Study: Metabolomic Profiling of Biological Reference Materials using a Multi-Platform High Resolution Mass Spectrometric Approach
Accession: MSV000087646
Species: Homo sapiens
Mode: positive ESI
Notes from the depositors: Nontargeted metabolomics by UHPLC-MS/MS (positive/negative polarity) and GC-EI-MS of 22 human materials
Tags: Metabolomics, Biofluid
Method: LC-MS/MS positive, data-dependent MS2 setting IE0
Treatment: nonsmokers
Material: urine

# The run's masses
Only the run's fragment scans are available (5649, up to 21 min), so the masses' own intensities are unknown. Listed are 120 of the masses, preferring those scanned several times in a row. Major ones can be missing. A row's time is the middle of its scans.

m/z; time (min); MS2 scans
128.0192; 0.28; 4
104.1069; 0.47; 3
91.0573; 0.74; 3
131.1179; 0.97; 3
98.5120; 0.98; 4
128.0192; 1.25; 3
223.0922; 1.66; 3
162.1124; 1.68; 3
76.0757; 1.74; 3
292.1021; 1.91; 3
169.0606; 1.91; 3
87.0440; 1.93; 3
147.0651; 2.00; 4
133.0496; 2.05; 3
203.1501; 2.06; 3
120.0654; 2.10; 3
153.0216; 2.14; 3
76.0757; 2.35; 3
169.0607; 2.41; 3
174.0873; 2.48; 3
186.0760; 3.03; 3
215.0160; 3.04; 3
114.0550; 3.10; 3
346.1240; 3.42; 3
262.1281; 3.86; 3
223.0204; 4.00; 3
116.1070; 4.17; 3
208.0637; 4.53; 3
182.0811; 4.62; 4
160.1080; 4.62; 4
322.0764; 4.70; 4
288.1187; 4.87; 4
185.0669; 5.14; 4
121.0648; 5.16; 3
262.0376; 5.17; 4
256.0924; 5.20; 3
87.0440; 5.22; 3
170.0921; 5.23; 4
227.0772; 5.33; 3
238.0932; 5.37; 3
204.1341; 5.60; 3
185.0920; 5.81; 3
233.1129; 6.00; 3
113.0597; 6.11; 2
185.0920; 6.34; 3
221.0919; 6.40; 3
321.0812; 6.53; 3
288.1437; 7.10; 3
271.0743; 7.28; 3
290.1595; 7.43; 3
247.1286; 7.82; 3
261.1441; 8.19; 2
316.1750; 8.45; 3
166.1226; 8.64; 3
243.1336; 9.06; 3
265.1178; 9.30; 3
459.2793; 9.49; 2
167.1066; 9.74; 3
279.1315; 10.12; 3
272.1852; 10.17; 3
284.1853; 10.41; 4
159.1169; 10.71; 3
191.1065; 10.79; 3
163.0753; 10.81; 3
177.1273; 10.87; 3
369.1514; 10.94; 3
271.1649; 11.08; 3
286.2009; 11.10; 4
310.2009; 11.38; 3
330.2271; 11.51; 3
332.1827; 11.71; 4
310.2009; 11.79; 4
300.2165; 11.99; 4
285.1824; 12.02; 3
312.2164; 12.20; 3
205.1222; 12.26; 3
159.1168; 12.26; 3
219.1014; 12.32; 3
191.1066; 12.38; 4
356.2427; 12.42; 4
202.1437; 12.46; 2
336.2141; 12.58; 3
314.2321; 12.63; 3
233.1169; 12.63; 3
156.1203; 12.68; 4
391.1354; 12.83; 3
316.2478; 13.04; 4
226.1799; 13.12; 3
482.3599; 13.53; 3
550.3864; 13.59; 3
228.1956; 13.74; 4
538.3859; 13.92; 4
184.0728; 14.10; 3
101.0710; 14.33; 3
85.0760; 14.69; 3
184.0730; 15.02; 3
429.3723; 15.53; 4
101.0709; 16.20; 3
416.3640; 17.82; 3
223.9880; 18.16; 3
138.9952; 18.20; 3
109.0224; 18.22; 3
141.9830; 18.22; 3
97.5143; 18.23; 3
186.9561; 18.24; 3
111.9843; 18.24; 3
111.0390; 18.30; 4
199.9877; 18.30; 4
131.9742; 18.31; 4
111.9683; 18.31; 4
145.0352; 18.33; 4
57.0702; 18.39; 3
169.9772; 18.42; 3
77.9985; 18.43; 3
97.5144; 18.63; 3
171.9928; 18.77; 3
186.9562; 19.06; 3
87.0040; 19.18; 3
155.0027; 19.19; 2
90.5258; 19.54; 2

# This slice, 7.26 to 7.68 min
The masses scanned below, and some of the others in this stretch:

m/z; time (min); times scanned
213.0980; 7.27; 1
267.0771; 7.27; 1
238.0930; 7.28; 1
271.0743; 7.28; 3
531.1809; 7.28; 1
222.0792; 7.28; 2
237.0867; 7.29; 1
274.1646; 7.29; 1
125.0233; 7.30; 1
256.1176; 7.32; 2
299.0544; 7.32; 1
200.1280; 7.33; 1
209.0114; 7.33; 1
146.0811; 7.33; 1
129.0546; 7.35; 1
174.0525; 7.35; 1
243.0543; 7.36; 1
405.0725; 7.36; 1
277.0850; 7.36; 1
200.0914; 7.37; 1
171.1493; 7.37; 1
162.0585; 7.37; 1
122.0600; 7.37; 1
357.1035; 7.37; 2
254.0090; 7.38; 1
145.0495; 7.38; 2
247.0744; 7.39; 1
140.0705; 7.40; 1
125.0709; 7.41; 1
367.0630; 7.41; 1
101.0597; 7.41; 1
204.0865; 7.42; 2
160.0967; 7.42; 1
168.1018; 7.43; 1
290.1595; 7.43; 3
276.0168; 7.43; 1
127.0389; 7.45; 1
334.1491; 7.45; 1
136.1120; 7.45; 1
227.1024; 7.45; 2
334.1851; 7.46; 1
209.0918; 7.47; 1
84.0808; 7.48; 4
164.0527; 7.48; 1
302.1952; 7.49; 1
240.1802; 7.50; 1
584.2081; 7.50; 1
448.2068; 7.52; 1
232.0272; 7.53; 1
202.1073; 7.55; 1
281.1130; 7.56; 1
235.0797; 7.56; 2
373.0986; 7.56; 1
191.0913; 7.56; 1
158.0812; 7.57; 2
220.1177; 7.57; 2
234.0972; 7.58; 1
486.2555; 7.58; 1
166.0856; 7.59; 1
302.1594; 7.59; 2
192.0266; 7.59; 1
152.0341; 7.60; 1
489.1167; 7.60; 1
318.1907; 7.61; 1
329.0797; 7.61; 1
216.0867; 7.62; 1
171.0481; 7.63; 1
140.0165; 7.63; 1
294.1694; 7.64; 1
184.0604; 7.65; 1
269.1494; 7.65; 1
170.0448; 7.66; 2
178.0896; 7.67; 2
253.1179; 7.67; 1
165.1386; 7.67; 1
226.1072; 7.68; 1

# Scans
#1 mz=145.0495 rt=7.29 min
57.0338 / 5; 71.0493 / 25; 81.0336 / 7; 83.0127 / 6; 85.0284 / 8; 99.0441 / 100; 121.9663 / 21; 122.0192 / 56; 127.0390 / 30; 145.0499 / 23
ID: The ion is C6H9O4+.
Annotated peaks:
- m/z 57.0338 C3H5O+ loss of C3H4O3
- m/z 71.0493 C4H7O+ loss of C2H2O3
- m/z 81.0336 C5H5O+ loss of CH2O2 + H2O
- m/z 83.0127 C4H3O2+ loss of C2H6O2
- m/z 85.0284 C4H5O2+ loss of C2H4O2
- m/z 99.0441 C5H7O2+ loss of CH2O2
- m/z 127.0390 C6H7O3+ loss of H2O
- m/z 145.0499 precursor

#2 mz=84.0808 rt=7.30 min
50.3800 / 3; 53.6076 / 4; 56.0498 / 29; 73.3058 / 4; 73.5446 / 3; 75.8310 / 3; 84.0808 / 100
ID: The ion is C5H10N+. This scan alone may not settle the call.
Annotated peaks:
- m/z 56.0498 C3H6N+ loss of C2H4
- m/z 84.0808 precursor
Possible structures for C5H11NO [M+H-H2O]+ (probability):
- Prolinol, OCC1CCCN1: 0.08
- piperidin-4-ol, OC1CCNCC1: 0.03
- none of these: 0.89

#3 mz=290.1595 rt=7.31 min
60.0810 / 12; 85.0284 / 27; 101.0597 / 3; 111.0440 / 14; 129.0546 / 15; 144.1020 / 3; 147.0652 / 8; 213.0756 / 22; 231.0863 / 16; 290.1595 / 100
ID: C13H23NO6, seen as [M+H]+: CAR 6:1;O2. (acylcarnitine).
Annotated peaks:
- m/z 60.0810 C3H10N+
- m/z 85.0284 C4H5O2+
- m/z 111.0440 C6H7O2+
- m/z 129.0546 C6H9O3+
- m/z 144.1020 C7H14NO2+
- m/z 213.0756 C10H13O5+
- m/z 231.0863 C10H15O6+ loss of C3H9N
- m/z 290.1595 precursor

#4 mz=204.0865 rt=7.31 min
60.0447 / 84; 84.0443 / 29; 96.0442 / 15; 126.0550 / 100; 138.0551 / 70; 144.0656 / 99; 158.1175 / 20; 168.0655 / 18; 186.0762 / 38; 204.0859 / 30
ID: The ion is C8H14NO5+. Class: Organooxygen compounds.
Annotated peaks:
- m/z 60.0447 C2H6NO+
- m/z 84.0443 C4H6NO+
- m/z 96.0442 C5H6NO+
- m/z 126.0550 C6H8NO2+ loss of C2H6O3
- m/z 138.0551 C7H8NO2+
- m/z 144.0656 C6H10NO3+ loss of C2H4O2
- m/z 168.0655 C8H10NO3+ loss of 2 H2O
- m/z 186.0762 C8H12NO4+ loss of H2O
- m/z 204.0859 precursor

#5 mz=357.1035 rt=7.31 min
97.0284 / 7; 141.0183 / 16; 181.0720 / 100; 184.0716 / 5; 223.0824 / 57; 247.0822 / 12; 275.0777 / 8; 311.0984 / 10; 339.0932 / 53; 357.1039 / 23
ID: Ion formula probably C13H17N4O8+. This ion alone may not settle the call.
Annotated peaks:
- m/z 97.0284 C5H5O2+
- m/z 141.0183 C6H5O4+
- m/z 181.0720 C7H9N4O2+
- m/z 184.0716 C7H10N3O3+
- m/z 223.0824 C9H11N4O3+
- m/z 247.0822 C11H11N4O3+
- m/z 275.0777 C12H11N4O4+
- m/z 311.0984 C12H15N4O6+ loss of CH2O2
- m/z 339.0932 C13H15N4O7+ loss of H2O
- m/z 357.1039 precursor

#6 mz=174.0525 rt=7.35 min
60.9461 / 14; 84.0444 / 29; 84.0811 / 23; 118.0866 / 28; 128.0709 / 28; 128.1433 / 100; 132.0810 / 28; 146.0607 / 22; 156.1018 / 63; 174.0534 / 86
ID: Ion formula probably C8H9NNaO2+. This ion alone may not settle the call.

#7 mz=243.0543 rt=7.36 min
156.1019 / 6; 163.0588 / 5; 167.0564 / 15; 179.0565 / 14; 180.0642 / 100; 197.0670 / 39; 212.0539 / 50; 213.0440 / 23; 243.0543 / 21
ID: Ion formula probably C8H11N4O3S+.
Annotated peaks:
- m/z 167.0564 C6H7N4O2+ loss of C2H4OS
- m/z 179.0565 C7H7N4O2+ loss of CH4OS
- m/z 180.0642 C7H8N4O2+•
- m/z 197.0670 C7H9N4O3+ loss of CH2S
- m/z 213.0440 C7H9N4O2S+ loss of CH2O
- m/z 243.0543 precursor

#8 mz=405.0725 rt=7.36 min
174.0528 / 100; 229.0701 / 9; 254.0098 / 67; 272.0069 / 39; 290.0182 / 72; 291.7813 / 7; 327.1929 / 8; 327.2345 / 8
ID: Tentative formulas, best first: C16H18N2NaO7S+, score 0.59. If right, neutral C16H18N2O7S, [M+Na]+. Under C16H18N2NaO7S+: fragments: 254.0098 C8H9NNaO5S+, 229.0701 C10H13O6+, 174.0528 C8H9NNaO2+.

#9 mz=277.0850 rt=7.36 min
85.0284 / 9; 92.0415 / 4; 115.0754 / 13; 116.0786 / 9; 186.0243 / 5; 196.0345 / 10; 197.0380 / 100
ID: Ion formula probably C10H17N2O5S+. This scan alone may not settle the call.
Annotated peaks:
- m/z 85.0284 C4H5O2+
- m/z 115.0754 C6H11O2+
- m/z 197.0380 C8H9N2O2S+

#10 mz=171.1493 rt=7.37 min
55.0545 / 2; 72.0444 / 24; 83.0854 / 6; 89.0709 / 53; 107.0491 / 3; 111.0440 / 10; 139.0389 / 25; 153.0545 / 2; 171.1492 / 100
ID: Tentatively 3-Cyclohexyl-1,1-dimethylurea, CN(C)C(=O)NC1CCCCC1 (C9H18N2O, [M+H]+).
Annotated peaks:
- m/z 55.0545 C4H7+
- m/z 72.0444 C3H6NO+ loss of C6H13N
- m/z 83.0854 C6H11+ loss of C3H8N2O
- m/z 89.0709 C3H9N2O+ loss of C6H10
- m/z 171.1492 precursor
Possible structures for C9H18N2O [M+H]+ (probability):
- 3-Cyclohexyl-1,1-dimethylurea, CN(C)C(=O)NC1CCCCC1: 0.57
- N,N,4,4,6-pentamethyl-5,6-dihydro-1,3-oxazin-2-amine, CC1CC(C)(C)N=C(N(C)C)O1: 0.03
- none of these: 0.40

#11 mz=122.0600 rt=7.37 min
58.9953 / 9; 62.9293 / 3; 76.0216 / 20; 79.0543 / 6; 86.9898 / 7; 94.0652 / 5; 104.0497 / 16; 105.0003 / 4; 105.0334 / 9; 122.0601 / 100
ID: Likely formula C7H7NO ([M+H]+, ion C7H8NO+).

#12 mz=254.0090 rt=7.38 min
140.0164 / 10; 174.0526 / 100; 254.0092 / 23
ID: Tentatively Paracetamol sulfate, CC(=O)Nc1ccc(OS(=O)(=O)O)cc1 or a related isomer (C8H9NO5S, [M+Na]+).
Annotated peaks:
- m/z 140.0164 C6H6NOS+
- m/z 174.0526 C8H9NNaO2+ loss of SO3
- m/z 254.0092 precursor
Possible structures for C8H9NO5S [M+Na]+ (probability):
- Paracetamol sulfate, CC(=O)Nc1ccc(OS(=O)(=O)O)cc1: 0.41
- none of these: 0.59

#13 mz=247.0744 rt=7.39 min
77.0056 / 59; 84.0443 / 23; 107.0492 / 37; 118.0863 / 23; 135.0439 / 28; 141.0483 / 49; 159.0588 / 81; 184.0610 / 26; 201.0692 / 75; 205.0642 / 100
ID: Likely formula C9H14N2O4S ([M+H]+, ion C9H15N2O4S+). Class: Carboxylic acids and derivatives.
Annotated peaks:
- m/z 77.0056 C2H5OS+
- m/z 84.0443 C4H6NO+
- m/z 107.0492 C7H7O+
- m/z 118.0863 C5H12NO2+
- m/z 135.0439 C8H7O2+
- m/z 141.0483 C6H9N2S+
- m/z 159.0588 C6H11N2OS+ loss of C3H4O3
- m/z 184.0610 C8H10NO4+ loss of CH5NS
- m/z 201.0692 C8H13N2O2S+ loss of CH2O2
- m/z 205.0642 C7H13N2O3S+ loss of C2H2O
Possible structures for C9H14N2O4S [M+H]+ (probability):
- CC(=O)NC(CSC1CNC(=O)C1)C(=O)O (in silico): 0.12
- none of these: 0.88

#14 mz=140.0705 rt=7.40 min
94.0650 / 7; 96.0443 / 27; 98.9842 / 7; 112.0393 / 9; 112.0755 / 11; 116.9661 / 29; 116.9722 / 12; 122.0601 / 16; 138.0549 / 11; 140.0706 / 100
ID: The ion is C7H10NO2+.
Annotated peaks:
- m/z 94.0650 C6H8N+ loss of CH2O2
- m/z 96.0443 C5H6NO+ loss of C2H4O
- m/z 112.0393 C5H6NO2+ loss of C2H4
- m/z 112.0755 C6H10NO+ loss of CO
- m/z 122.0601 C7H8NO+ loss of H2O
- m/z 140.0706 precursor

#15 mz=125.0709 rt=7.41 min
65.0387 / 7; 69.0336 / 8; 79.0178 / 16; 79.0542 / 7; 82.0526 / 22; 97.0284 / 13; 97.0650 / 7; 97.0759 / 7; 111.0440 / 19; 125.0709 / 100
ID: Likely formula C6H8N2O ([M+H]+, ion C6H9N2O+).
Annotated peaks:
- m/z 65.0387 C5H5+ loss of CH4N2O
- m/z 69.0336 C4H5O+ loss of C2H4N2
- m/z 79.0178 C5H3O+ loss of CH6N2
- m/z 97.0759 C5H9N2+ loss of CO
- m/z 125.0709 precursor

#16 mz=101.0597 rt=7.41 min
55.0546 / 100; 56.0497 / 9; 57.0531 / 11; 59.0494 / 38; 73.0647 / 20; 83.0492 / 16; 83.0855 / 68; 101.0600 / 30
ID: Likely formula C5H8O2 ([M+H]+, ion C5H9O2+).
Annotated peaks:
- m/z 55.0546 C4H7+ loss of CH2O2
- m/z 59.0494 C3H7O+ loss of C2H2O
- m/z 73.0647 C4H9O+ loss of CO
- m/z 83.0492 C5H7O+ loss of H2O
- m/z 101.0600 precursor
Possible structures for C5H8O2 [M+H]+ (probability):
- Methyl methacrylate, C=C(C)C(=O)OC: 0.13
- Tiglic acid, CC=C(C)C(=O)O: 0.05
- none of these: 0.82

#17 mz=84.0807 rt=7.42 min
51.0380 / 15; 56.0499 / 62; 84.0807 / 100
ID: Likely formula C5H9N ([M+H]+, ion C5H10N+). This scan alone may not settle the call.
Annotated peaks:
- m/z 56.0499 C3H6N+ loss of C2H4
- m/z 84.0807 precursor

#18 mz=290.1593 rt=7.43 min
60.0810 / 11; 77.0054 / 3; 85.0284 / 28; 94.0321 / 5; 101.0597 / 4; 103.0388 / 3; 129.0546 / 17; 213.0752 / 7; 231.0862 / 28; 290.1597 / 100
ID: [M+H]+ of CAR 6:1;O2, C13H23NO6 (rule-based lipid annotation). Only the carbons, unsaturation and extra oxygens of the chain are known.
Annotated peaks:
- m/z 60.0810 C3H10N+
- m/z 85.0284 C4H5O2+
- m/z 101.0597 C5H9O2+
- m/z 103.0388 C4H7O3+
- m/z 129.0546 C6H9O3+
- m/z 213.0752 C10H13O5+
- m/z 231.0862 C10H15O6+ loss of C3H9N
- m/z 290.1597 precursor

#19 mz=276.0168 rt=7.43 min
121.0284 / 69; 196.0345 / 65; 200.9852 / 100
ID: The ion is C9H10NO7S+. Class: Carboxylic acids and derivatives.
Annotated peaks:
- m/z 121.0284 C7H5O2+
- m/z 200.9852 C7H5O5S+ loss of C2H5NO2

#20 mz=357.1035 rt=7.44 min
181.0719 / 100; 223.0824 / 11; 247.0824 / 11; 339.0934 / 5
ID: Losses from the precursor: C6H8O6 to 181.0719. Tentative formulas, best first: C13H17N4O8+, score 0.89. If right, neutral C13H16N4O8, [M+H]+. Under C13H17N4O8+: peaks explained: 339.0934 C13H15N4O7+, 247.0824 C11H11N4O3+, 223.0824 C9H11N4O3+, 181.0719 C7H9N4O2+.

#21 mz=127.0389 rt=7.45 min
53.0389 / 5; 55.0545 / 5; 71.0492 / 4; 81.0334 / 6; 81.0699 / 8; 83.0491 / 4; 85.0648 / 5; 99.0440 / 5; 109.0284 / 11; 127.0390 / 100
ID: The ion is C6H7O3+.
Annotated peaks:
- m/z 53.0389 C4H5+ loss of C2H2O3
- m/z 55.0545 C4H7+ loss of C2O3
- m/z 71.0492 C4H7O+ loss of C2O2
- m/z 81.0334 C5H5O+ loss of CH2O2
- m/z 83.0491 C5H7O+ loss of CO2
- m/z 99.0440 C5H7O2+ loss of CO
- m/z 109.0284 C6H5O2+ loss of H2O
- m/z 127.0390 precursor

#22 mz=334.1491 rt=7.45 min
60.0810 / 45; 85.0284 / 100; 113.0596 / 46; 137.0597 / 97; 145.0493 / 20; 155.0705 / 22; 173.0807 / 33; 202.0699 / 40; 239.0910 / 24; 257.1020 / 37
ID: The ion is C14H24NO8+.
Annotated peaks:
- m/z 85.0284 C4H5O2+
- m/z 113.0596 C6H9O2+
- m/z 137.0597 C8H9O2+
- m/z 145.0493 C6H9O4+
- m/z 155.0705 C8H11O3+
- m/z 173.0807 C8H13O4+
- m/z 239.0910 C12H15O5+
- m/z 257.1020 C12H17O6+ loss of C2H7NO2

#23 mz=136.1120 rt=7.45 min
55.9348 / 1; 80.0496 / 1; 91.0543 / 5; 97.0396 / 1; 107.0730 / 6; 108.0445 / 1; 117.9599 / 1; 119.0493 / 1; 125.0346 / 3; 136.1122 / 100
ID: The ion is C9H14N+. Class: Benzene and substituted derivatives. This scan alone may not settle the call.
Annotated peaks:
- m/z 80.0496 C5H6N+ loss of C4H8
- m/z 91.0543 C7H7+ loss of C2H7N
- m/z 107.0730 C7H9N+•
- m/z 136.1122 precursor

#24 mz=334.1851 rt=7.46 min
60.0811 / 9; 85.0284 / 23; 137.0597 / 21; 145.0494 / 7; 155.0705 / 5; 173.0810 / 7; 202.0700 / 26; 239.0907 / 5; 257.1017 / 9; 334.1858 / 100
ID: The ion is C15H28NO7+. Class: Fatty Acyls.
Annotated peaks:
- m/z 60.0811 C3H10N+
- m/z 85.0284 C4H5O2+
- m/z 137.0597 C8H9O2+
- m/z 145.0494 C6H9O4+
- m/z 155.0705 C8H11O3+
- m/z 173.0810 C8H13O4+
- m/z 239.0907 C12H15O5+
- m/z 257.1017 C12H17O6+
- m/z 334.1858 precursor

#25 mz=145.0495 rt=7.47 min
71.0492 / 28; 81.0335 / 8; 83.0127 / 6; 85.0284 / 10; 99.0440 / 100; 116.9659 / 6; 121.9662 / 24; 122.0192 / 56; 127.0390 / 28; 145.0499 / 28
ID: The ion is C6H9O4+.
Annotated peaks:
- m/z 71.0492 C4H7O+ loss of C2H2O3
- m/z 81.0335 C5H5O+ loss of CH2O2 + H2O
- m/z 83.0127 C4H3O2+ loss of C2H6O2
- m/z 85.0284 C4H5O2+ loss of C2H4O2
- m/z 99.0440 C5H7O2+ loss of CH2O2
- m/z 127.0390 C6H7O3+ loss of H2O
- m/z 145.0499 precursor

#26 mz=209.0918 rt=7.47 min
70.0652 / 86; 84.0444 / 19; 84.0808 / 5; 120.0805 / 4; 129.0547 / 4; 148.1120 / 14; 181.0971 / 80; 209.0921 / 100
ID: The ion is C10H13N2O3+. Class: Carboxylic acids and derivatives.
Annotated peaks:
- m/z 70.0652 C4H8N+
- m/z 84.0444 C4H6NO+
- m/z 84.0808 C5H10N+
- m/z 120.0805 C8H10N+ loss of C2H3NO3
- m/z 129.0547 C6H9O3+ loss of C4H4N2
- m/z 181.0971 C9H13N2O2+ loss of CO
- m/z 209.0921 precursor
Possible structures (probability):
- 1,7-diazatricyclo[7.3.0.03,7]dodecane-2,6,8-trione, O=C1C2CCC(=O)N2C(=O)C2CCCN12 as [M+H]+: 0.21
- Cyclo(Pro-Glu), O=C(O)CCC1NC(=O)C2CCCN2C1=O as [M+H-H2O]+: 0.10
- PyroGlu-Pro, O=C1CCC(C(=O)N2CCCC2C(=O)O)N1 as [M+H-H2O]+: 0.06
- none of these: 0.63

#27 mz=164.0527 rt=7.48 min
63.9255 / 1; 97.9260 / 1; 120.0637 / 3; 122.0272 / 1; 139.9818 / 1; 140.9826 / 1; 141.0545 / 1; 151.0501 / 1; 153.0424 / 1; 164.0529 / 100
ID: Losses from the precursor: CO2 to 120.0637.

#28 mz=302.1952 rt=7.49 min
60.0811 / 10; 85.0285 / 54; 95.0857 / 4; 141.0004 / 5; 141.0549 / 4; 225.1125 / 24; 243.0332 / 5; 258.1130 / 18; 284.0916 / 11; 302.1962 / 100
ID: acylcarnitine; CAR 8:1;O; C15H27NO5; [M+H]+. The places of the oxygens and of any double bond are not determined.
Annotated peaks:
- m/z 60.0811 C3H10N+
- m/z 85.0285 C4H5O2+
- m/z 95.0857 C7H11+
- m/z 141.0549 C7H9O3+
- m/z 225.1125 C12H17O4+
- m/z 302.1962 precursor

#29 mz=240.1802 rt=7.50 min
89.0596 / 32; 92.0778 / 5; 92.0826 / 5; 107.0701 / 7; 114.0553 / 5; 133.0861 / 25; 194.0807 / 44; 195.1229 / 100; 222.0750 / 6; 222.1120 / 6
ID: Likely formula C10H22O5 ([M+NH4]+, ion C10H26NO5+). Class: Organooxygen compounds.
Annotated peaks:
- m/z 89.0596 C4H9O2+
- m/z 107.0701 C4H11O3+
- m/z 195.1229 C8H19O5+ loss of C2H7N
Possible structures for C10H22O5 [M+NH4]+ (probability):
- 3,6,9,12-Tetraoxatetradecan-1-ol, CCOCCOCCOCCOCCO: 0.43
- none of these: 0.57

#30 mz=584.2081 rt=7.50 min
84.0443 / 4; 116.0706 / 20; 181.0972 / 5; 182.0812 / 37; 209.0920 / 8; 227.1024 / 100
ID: Ion formula probably C25H34N3O13+. Class: Carboxylic acids and derivatives.
Annotated peaks:
- m/z 84.0443 C4H6NO+
- m/z 116.0706 C5H10NO2+
- m/z 181.0972 C9H13N2O2+
- m/z 182.0812 C9H12NO3+
- m/z 209.0920 C10H13N2O3+
- m/z 227.1024 C10H15N2O4+

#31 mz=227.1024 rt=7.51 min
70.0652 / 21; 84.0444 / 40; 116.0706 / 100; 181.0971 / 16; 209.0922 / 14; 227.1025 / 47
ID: Neutral formula C10H14N2O4 ([M+H]+); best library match PyroGlu-Pro, SMILES O=C1CCC(C(=O)N2CCCC2C(=O)O)N1. (Organic acids and derivatives > Carboxylic acids and derivatives).
Annotated peaks:
- m/z 70.0652 C4H8N+ pyrrolinium (proline/pyrrolidine immonium)
- m/z 84.0444 C4H6NO+
- m/z 116.0706 C5H10NO2+
- m/z 181.0971 C9H13N2O2+ loss of CH2O2
- m/z 209.0922 C10H13N2O3+ loss of H2O
- m/z 227.1025 precursor

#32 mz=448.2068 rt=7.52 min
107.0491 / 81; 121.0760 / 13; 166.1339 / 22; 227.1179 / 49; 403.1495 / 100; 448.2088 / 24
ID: Likely CN(C)CCN(Cc1ccc(OC2OC(C(=O)O)C(O)C(O)C2O)cc1)c1ccccn1 or a close isomer (C22H29N3O7, [M+H]+). Class: Organooxygen compounds.
Annotated peaks:
- m/z 107.0491 C7H7O+
- m/z 121.0760 C7H9N2+
- m/z 166.1339 C9H16N3+
- m/z 227.1179 C14H15N2O+
- m/z 403.1495 C20H23N2O7+ loss of C2H7N
- m/z 448.2088 precursor

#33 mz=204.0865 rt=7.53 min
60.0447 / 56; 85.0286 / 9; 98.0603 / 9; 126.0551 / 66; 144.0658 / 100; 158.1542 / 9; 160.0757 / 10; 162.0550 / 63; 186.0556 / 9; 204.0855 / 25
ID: The ion is C8H14NO5+.
Annotated peaks:
- m/z 60.0447 C2H6NO+
- m/z 85.0286 C4H5O2+
- m/z 98.0603 C5H8NO+
- m/z 126.0551 C6H8NO2+ loss of C2H6O3
- m/z 144.0658 C6H10NO3+ loss of C2H4O2
- m/z 204.0855 precursor
Possible structures for C8H15NO6 [M+H-H2O]+ (probability):
- N-acetylglucosamine, CC(=O)NC1C(O)OC(CO)C(O)C1O: 0.09
- N-Acetyl-glucopyranosylamine, CC(=O)NC1OC(CO)C(O)C(O)C1O: 0.05
- none of these: 0.86

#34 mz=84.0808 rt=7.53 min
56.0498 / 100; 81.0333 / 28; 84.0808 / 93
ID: The ion is C5H10N+. Possibly formed in the source.
Annotated peaks:
- m/z 56.0498 C3H6N+ loss of C2H4
- m/z 84.0808 precursor

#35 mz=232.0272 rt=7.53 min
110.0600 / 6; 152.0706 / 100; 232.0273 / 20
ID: Tentatively Paracetamol sulfate, CC(=O)Nc1ccc(OS(=O)(=O)O)cc1 (C8H9NO5S, [M+H]+).
Annotated peaks:
- m/z 110.0600 C6H8NO+
- m/z 152.0706 C8H10NO2+ loss of SO3
- m/z 232.0273 precursor
Possible structures for C8H9NO5S [M+H]+ (probability):
- Paracetamol sulfate, CC(=O)Nc1ccc(OS(=O)(=O)O)cc1: 0.62
- CCc1c(N)c(O)cc2c1OS(=O)(=O)O2: 0.06
- none of these: 0.32

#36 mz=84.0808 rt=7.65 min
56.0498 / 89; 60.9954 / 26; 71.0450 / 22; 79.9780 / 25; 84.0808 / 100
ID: Likely formula C5H9N ([M+H]+, ion C5H10N+).
Annotated peaks:
- m/z 56.0498 C3H6N+ loss of C2H4
- m/z 84.0808 precursor
Possible structures for C5H9N [M+H]+ (probability):
- Pentanenitrile, CCCCC#N: 0.17
- 2-Methylbutyronitrile, CCC(C)C#N: 0.05
- 1-methyl-1-azaspiro[2.2]pentane, CN1CC12CC2: 0.04
- none of these: 0.74

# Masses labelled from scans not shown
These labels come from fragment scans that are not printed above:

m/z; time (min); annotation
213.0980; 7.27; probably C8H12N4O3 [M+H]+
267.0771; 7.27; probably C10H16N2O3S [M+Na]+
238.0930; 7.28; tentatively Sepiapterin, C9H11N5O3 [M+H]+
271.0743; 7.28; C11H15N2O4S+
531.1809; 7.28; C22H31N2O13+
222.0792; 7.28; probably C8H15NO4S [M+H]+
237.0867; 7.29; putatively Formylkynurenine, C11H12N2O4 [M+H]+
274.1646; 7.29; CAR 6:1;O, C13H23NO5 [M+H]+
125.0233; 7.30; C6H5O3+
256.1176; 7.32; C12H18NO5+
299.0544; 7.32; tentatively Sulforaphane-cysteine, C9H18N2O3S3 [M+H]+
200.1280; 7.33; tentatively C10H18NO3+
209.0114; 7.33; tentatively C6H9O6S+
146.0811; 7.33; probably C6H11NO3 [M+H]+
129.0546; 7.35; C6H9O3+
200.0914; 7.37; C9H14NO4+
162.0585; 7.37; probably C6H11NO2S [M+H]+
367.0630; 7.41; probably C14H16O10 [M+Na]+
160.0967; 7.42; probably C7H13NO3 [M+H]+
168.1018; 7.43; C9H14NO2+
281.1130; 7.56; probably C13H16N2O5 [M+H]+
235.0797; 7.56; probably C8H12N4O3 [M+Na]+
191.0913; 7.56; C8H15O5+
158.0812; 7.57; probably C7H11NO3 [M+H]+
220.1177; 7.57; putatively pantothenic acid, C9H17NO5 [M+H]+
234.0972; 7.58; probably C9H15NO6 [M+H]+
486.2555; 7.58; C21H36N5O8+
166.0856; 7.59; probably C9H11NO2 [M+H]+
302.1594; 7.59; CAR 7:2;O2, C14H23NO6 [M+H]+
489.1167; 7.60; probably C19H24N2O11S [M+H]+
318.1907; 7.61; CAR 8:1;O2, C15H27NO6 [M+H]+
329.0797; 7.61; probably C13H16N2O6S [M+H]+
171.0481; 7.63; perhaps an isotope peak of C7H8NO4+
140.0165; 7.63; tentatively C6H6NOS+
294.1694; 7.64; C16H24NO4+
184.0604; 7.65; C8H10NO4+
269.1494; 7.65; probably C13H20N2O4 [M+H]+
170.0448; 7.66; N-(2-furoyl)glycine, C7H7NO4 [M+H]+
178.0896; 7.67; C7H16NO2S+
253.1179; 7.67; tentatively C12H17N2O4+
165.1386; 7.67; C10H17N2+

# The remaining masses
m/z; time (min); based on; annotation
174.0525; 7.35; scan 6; tentatively C8H9NNaO2+
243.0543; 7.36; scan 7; tentatively C8H11N4O3S+
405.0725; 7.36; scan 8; no label
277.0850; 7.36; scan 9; tentatively C10H17N2O5S+
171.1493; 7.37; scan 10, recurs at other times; tentatively 3-Cyclohexyl-1,1-dimethylurea, C9H18N2O [M+H]+ (perhaps background, or a peak's tail)
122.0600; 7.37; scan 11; probably C7H7NO [M+H]+
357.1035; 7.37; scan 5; tentatively C13H17N4O8+
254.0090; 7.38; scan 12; tentatively Paracetamol sulfate or an isomer, C8H9NO5S [M+Na]+
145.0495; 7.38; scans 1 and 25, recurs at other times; C6H9O4+ (perhaps background, or a peak's tail)
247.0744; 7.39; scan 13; probably C9H14N2O4S [M+H]+
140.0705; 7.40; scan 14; C7H10NO2+
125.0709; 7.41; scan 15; probably C6H8N2O [M+H]+
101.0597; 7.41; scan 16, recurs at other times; probably C5H8O2 [M+H]+ (perhaps background, or a peak's tail)
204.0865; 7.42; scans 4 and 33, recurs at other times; C8H14NO5+ (perhaps background, or a peak's tail)
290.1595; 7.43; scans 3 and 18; putatively CAR 6:1;O2, C13H23NO6 [M+H]+
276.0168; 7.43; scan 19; C9H10NO7S+
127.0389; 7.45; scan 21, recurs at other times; C6H7O3+ (perhaps background, or a peak's tail)
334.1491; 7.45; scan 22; C14H24NO8+
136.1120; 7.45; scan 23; probably C9H14N+
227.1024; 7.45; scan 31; putatively PyroGlu-Pro, C10H14N2O4 [M+H]+
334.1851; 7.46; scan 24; C15H28NO7+
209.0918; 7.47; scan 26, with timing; probably [M+H-H2O]+ of the molecule that gives 227.1024 (putatively PyroGlu-Pro)
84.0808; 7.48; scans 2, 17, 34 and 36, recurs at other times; probably C5H9N [M+H]+ (perhaps background, or a peak's tail)
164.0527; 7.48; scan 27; no label
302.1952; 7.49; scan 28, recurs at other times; CAR 8:1;O, C15H27NO5 [M+H]+ (perhaps background, or a peak's tail)
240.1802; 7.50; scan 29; probably C10H22O5 [M+NH4]+
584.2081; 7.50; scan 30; tentatively C25H34N3O13+
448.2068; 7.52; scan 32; likely CN(C)CCN(Cc1ccc(OC2OC(C(=O)O)C(O)C(O)C2O)cc1)c1ccccn1 or an isomer, C22H29N3O7 [M+H]+
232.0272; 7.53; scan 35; tentatively Paracetamol sulfate, C8H9NO5S [M+H]+
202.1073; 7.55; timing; probably [M+H-H2O]+ of the molecule that gives 220.1177 (putatively pantothenic acid)
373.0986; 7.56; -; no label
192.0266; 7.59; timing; probably [M+Na]+ of the molecule that gives 170.0448 (N-(2-furoyl)glycine)
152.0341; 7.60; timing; probably [M+H-H2O]+ of the molecule that gives 170.0448 (N-(2-furoyl)glycine)
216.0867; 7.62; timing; probably [M+H-H2O]+ of the molecule that gives 234.0972 (C9H15NO6)
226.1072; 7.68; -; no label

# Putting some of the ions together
- At 7.45 min, 2 masses probably come from one molecule, putatively PyroGlu-Pro (C10H14N2O4): 227.1024 [M+H]+ and 209.0918 [M+H-H2O]+.
- At 7.57 min, 2 masses probably come from one molecule, putatively pantothenic acid (C9H17NO5): 220.1177 [M+H]+ and 202.1073 [M+H-H2O]+.
- At 7.58 min, 2 masses probably come from one molecule, C9H15NO6: 234.0972 [M+H]+ and 216.0867 [M+H-H2O]+.
- At 7.66 min, 3 masses probably come from one molecule, N-(2-furoyl)glycine (C7H7NO4): 170.0448 [M+H]+, 192.0266 [M+Na]+ and 152.0341 [M+H-H2O]+.